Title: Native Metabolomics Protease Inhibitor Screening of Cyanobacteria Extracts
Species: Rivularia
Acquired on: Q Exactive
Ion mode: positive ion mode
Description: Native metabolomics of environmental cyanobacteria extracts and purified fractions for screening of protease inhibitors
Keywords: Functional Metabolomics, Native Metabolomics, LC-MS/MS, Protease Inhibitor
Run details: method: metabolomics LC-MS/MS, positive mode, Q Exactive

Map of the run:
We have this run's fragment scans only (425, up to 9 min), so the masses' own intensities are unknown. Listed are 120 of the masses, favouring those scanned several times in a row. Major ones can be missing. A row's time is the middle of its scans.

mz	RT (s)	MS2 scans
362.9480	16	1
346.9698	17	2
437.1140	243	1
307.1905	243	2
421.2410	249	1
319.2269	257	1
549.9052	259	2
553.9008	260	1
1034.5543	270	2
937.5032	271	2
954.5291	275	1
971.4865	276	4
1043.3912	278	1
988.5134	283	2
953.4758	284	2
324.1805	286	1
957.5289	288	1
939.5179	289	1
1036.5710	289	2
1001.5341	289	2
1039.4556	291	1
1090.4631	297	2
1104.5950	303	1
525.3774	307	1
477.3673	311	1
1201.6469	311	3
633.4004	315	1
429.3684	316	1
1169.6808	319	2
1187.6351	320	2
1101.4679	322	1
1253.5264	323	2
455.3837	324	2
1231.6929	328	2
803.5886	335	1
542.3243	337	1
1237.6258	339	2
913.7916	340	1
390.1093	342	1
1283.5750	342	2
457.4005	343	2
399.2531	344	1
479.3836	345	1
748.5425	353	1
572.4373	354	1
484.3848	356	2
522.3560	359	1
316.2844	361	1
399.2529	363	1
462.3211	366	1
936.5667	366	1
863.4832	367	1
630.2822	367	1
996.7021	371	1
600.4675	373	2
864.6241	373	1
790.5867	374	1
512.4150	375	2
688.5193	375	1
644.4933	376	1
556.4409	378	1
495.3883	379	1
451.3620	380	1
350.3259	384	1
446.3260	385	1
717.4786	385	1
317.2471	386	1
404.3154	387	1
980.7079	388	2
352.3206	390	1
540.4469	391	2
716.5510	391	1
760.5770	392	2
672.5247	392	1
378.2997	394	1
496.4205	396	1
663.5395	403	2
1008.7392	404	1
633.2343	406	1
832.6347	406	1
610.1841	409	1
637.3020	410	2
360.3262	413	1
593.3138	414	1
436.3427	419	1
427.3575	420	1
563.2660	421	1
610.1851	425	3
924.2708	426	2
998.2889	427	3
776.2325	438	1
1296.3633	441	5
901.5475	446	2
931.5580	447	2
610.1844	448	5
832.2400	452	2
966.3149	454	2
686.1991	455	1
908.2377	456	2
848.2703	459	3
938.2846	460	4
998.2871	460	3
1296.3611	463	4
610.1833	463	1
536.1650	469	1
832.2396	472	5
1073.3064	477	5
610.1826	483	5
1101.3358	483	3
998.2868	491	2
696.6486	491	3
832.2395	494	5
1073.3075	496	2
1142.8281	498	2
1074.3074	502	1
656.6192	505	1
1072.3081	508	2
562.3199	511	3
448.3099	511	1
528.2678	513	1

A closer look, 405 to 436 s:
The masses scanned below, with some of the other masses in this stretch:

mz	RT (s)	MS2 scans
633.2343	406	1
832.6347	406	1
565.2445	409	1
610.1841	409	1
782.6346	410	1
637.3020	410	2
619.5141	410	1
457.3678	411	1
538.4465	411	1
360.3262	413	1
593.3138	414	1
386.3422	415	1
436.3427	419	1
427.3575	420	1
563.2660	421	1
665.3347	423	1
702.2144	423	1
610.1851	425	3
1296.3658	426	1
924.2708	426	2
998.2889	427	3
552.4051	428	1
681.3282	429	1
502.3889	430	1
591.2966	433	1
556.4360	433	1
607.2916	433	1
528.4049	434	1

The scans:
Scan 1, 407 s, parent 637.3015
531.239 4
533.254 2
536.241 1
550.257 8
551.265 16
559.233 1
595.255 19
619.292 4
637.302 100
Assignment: C37H41N4O6+; most likely C37H40N4O6 as [M+H]+. No structure assigned.
Peak assignments: 531.239 = C33H31N4O3+; 550.257 = C33H34N4O4+•; 551.265 = C33H35N4O4+ loss of C4H6O2; 559.233 = C34H31N4O4+; 595.255 = C34H35N4O6+ loss of C3H6; 619.292 = C37H39N4O5+ loss of H2O; 637.302 = precursor

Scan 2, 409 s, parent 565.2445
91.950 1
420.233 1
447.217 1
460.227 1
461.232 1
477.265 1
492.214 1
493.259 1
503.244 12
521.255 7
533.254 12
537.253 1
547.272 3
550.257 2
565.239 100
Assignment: Losses from the precursor: CO to 537.253, CO2 to 521.255. Formula candidates: C32H37O9+, score 0.40. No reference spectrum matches.

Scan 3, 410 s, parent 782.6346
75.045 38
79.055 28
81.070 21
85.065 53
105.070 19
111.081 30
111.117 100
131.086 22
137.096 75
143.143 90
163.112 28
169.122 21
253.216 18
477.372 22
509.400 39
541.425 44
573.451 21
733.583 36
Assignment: Small ions: 131.086 C10H11+, 111.117 C8H15+, 105.070 C8H9+, 85.065 C5H9O+, 81.070 C6H9+, 79.055 C6H7+, 75.045 C3H7O2+. No formula scored well. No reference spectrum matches.

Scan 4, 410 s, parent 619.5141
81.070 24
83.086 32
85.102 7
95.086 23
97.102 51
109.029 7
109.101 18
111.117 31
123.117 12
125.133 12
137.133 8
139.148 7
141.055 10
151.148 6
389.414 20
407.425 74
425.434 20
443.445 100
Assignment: C35H71O8+; most likely C35H70O8 as [M+H]+. No structure assigned.
Peak assignments: 81.070 = C6H9+; 83.086 = C6H11+; 85.102 = C6H13+; 95.086 = C7H11+; 97.102 = C7H13+; 109.029 = C6H5O2+; 109.101 = C8H13+; 111.117 = C8H15+; 123.117 = C9H15+; 125.133 = C9H17+; 137.133 = C10H17+; 139.148 = C10H19+; 141.055 = C7H9O3+; 151.148 = C11H19+; 407.425 = C28H55O+; 443.445 = C28H59O3+

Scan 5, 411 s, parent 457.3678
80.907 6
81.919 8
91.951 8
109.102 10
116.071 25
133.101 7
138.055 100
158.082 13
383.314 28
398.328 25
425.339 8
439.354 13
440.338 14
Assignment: Small ions: 133.101 C10H13+, 116.071 C5H10NO2+, 109.102 C8H13+. No formula scored well. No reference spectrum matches.

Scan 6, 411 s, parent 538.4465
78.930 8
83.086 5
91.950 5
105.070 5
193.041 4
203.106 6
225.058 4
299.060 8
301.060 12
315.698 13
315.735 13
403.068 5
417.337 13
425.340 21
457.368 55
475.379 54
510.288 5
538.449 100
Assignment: Ion formula probably C32H60NO5+.
Peak assignments: 83.086 = C6H11+; 105.070 = C8H9+; 457.368 = C30H49O3+; 475.379 = C30H51O4+; 538.449 = precursor

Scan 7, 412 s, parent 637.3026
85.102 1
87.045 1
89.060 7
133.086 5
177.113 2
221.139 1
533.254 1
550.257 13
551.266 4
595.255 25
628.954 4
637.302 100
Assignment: C37H41N4O6+; most likely C37H40N4O6 as [M+H]+. No structure assigned. Likely class: Tetrapyrroles and derivatives. A better scan would help confirm this.
Peak assignments: 85.102 = C6H13+; 87.045 = C4H7O2+; 550.257 = C33H34N4O4+•; 551.266 = C33H35N4O4+ loss of C4H6O2; 595.255 = C34H35N4O6+ loss of C3H6; 637.302 = precursor

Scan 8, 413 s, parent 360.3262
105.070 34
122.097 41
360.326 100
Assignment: [M+H]+ of C24H41NO; a weak lead is C16 0 N-Acyl 2-phenylethylamine, CCCCCCCCCCCCCCCC(=O)NCCc1ccccc1 or something close to it.
Peak assignments: 105.070 = C8H9+; 122.097 = C8H12N+; 360.326 = precursor

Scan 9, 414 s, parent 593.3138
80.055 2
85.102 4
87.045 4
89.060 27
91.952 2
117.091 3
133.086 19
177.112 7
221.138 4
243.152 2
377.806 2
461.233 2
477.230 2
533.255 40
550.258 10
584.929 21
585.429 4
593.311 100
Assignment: Small ions: 89.060 C4H9O2+, 87.045 C4H7O2+, 85.102 C6H13+. Possible markers: 89.060 (polyethylene glycol unit). No formula scored well. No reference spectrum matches.

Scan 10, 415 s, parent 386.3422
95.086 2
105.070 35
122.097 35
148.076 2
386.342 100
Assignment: A weak lead: FA 18:1 amide of phenethylamine, C26H43NO, [M+H]+.
Peak assignments: 95.086 = C7H11+; 105.070 = C8H9+; 122.097 = C8H12N+; 148.076 = C9H10NO+; 386.342 = precursor

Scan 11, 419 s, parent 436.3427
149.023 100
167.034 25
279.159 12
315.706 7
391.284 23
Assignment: Ion formula probably C26H46NO4+. This spectrum alone may not be enough to confirm it.
Peak assignments: 149.023 = C8H5O3+; 167.034 = C8H7O4+; 279.159 = C16H23O4+; 391.284 = C24H39O4+ loss of C2H7N

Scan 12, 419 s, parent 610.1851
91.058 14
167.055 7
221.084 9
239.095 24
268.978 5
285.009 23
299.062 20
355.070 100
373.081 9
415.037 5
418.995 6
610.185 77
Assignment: Likely siloxane background ion.

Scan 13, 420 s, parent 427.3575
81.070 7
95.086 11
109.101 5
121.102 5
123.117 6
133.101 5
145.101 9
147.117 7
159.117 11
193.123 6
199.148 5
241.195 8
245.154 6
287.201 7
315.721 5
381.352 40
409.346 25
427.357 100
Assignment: Precursor ion composition C29H47O2+; no structure assigned.
Peak assignments: 81.070 = C6H9+; 95.086 = C7H11+; 109.101 = C8H13+; 121.102 = C9H13+; 123.117 = C9H15+; 133.101 = C10H13+; 145.101 = C11H13+; 147.117 = C11H15+; 159.117 = C12H15+; 193.123 = C12H17O2+; 199.148 = C15H19+; 241.195 = C18H25+; 245.154 = C16H21O2+; 287.201 = C19H27O2+; 381.352 = C28H45+ loss of CH2O2; 409.346 = C29H45O+ loss of H2O; 427.357 = precursor

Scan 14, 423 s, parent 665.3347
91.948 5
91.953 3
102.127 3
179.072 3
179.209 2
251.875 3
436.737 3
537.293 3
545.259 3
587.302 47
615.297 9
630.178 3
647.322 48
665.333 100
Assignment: Small ions: 102.127 C6H16N+. Formula candidates: C39H45N4O6+, score 0.12. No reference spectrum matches.

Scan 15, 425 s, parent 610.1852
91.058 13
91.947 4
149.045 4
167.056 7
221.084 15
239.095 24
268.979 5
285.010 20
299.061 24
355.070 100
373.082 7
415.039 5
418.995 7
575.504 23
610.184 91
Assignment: Likely siloxane background ion.

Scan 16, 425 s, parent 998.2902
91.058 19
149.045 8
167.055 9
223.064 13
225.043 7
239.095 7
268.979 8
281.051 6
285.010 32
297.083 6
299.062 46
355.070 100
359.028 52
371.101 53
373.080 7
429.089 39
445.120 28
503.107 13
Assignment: Likely siloxane background ion.

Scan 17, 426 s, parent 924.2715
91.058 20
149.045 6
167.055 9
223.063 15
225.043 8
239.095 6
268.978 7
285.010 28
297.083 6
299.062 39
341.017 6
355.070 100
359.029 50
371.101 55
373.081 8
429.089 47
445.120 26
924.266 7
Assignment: Likely siloxane background ion.

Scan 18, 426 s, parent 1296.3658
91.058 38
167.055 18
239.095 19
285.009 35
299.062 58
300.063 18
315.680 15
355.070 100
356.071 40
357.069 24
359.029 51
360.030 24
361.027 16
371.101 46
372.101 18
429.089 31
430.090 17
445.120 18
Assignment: Likely siloxane background ion.

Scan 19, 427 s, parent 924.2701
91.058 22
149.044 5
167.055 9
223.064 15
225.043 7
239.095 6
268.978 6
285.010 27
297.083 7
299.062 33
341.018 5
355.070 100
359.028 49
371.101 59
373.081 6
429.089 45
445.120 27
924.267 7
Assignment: Likely siloxane background ion.

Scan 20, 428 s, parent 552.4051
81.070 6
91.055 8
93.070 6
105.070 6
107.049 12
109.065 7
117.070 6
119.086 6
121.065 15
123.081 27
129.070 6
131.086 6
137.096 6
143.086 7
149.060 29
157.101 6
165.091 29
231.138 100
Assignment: Formula candidates: C35H54NO4+, score 0.73. Assuming C35H54NO4+: peaks explained: 231.138 C15H19O2+, 165.091 C10H13O2+, 157.101 C12H13+, 149.060 C9H9O2+, 143.086 C11H11+, 137.096 C9H13O+, 131.086 C10H11+, 129.070 C10H9+, 123.081 C8H11O+, 121.065 C8H9O+, 119.086 C9H11+, 117.070 C9H9+, 109.065 C7H9O+, 107.049 C7H7O+, 105.070 C8H9+, 93.070 C7H9+, 91.055 C7H7+, 81.070 C6H9+. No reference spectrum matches.

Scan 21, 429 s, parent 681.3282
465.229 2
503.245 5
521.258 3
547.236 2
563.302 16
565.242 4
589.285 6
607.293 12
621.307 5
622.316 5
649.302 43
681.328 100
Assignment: C39H45N4O7+; most likely C39H44N4O7 as [M+H]+. No structure assigned.
Peak assignments: 547.236 = C33H31N4O4+; 589.285 = C36H37N4O4+ loss of C3H8O3; 607.293 = C36H39N4O5+ loss of C3H6O2; 621.307 = C37H41N4O5+ loss of C2H4O2; 649.302 = C38H41N4O6+ loss of CH4O; 681.328 = precursor
Ranked candidates for C39H44N4O7 [M+H]+: C=Cc1c(C)c2cc3nc(c4c5nc(cc6[nH]c(cc1[nH]2)c(C)c6CC)C(C)=C5C(=O)OC4(OC)C(=O)OC)C(CCC(=O)OCCC)C3C (in silico) (0.11); something else (0.89)

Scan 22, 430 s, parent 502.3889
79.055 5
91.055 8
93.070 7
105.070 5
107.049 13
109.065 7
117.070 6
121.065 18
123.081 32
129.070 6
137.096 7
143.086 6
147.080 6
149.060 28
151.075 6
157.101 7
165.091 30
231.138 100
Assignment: Ion formula probably C31H52NO4+.
Peak assignments: 79.055 = C6H7+; 91.055 = C7H7+; 93.070 = C7H9+; 105.070 = C8H9+; 107.049 = C7H7O+; 109.065 = C7H9O+; 117.070 = C9H9+; 121.065 = C8H9O+; 123.081 = C8H11O+; 129.070 = C10H9+; 137.096 = C9H13O+; 143.086 = C11H11+; 147.080 = C10H11O+; 149.060 = C9H9O2+; 151.075 = C9H11O2+; 157.101 = C12H13+; 165.091 = C10H13O2+; 231.138 = C15H19O2+

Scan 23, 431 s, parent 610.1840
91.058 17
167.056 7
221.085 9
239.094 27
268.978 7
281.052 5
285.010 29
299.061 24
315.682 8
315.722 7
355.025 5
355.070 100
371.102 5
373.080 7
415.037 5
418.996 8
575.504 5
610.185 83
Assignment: Likely siloxane background ion.

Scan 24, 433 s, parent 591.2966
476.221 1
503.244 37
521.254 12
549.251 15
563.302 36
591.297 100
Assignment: Losses from the precursor: CO to 563.302, C3H6 to 549.251. Formula candidates: C35H43O8+, score 0.49. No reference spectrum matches.

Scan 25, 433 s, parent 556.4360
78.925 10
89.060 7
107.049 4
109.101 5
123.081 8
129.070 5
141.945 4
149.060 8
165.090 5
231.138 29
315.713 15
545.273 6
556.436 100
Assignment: Small ions: 129.070 C10H9+, 109.101 C8H13+, 89.060 C4H9O2+. Possible markers: 89.060 (polyethylene glycol unit). No formula scored well. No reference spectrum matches.

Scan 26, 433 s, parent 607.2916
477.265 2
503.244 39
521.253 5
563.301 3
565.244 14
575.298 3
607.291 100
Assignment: Formula candidates: C35H43O9+, score 0.42. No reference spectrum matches.

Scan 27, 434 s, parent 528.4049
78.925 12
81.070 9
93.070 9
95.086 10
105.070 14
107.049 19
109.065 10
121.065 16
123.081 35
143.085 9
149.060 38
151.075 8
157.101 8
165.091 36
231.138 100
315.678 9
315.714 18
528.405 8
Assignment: Ion formula probably C33H54NO4+.
Peak assignments: 81.070 = C6H9+; 93.070 = C7H9+; 95.086 = C7H11+; 105.070 = C8H9+; 107.049 = C7H7O+; 109.065 = C7H9O+; 121.065 = C8H9O+; 123.081 = C8H11O+; 143.085 = C11H11+; 149.060 = C9H9O2+; 157.101 = C12H13+; 165.091 = C10H13O2+; 231.138 = C15H19O2+; 528.405 = precursor

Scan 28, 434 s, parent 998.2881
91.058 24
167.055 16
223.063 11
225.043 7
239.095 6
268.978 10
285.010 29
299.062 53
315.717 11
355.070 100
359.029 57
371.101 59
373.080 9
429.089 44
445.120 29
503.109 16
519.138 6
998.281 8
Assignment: Likely siloxane background ion.

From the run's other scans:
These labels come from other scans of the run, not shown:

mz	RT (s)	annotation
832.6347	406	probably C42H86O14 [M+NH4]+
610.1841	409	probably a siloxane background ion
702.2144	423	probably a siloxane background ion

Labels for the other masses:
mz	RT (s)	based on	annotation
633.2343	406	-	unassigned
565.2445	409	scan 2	unassigned
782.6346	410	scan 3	unassigned
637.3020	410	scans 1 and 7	probably C37H40N4O6 [M+H]+
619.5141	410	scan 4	probably C35H70O8 [M+H]+
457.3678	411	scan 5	unassigned
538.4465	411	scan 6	tentatively C32H60NO5+
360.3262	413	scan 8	tentatively C16 0 N-Acyl 2-phenylethylamine or an isomer, C24H41NO [M+H]+
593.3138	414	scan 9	unassigned
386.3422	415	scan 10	tentatively FA 18:1 amide of phenethylamine, C26H43NO [M+H]+
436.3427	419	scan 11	tentatively C26H46NO4+
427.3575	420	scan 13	C29H47O2+
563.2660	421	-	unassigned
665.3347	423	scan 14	unassigned
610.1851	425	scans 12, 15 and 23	probably a siloxane background ion
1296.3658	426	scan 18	probably a siloxane background ion
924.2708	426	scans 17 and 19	probably a siloxane background ion
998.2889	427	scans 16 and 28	probably a siloxane background ion
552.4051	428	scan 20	unassigned
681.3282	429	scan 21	probably C39H44N4O7 [M+H]+
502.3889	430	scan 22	tentatively C31H52NO4+
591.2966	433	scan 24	unassigned
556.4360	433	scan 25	unassigned
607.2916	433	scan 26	unassigned
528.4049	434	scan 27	tentatively C33H54NO4+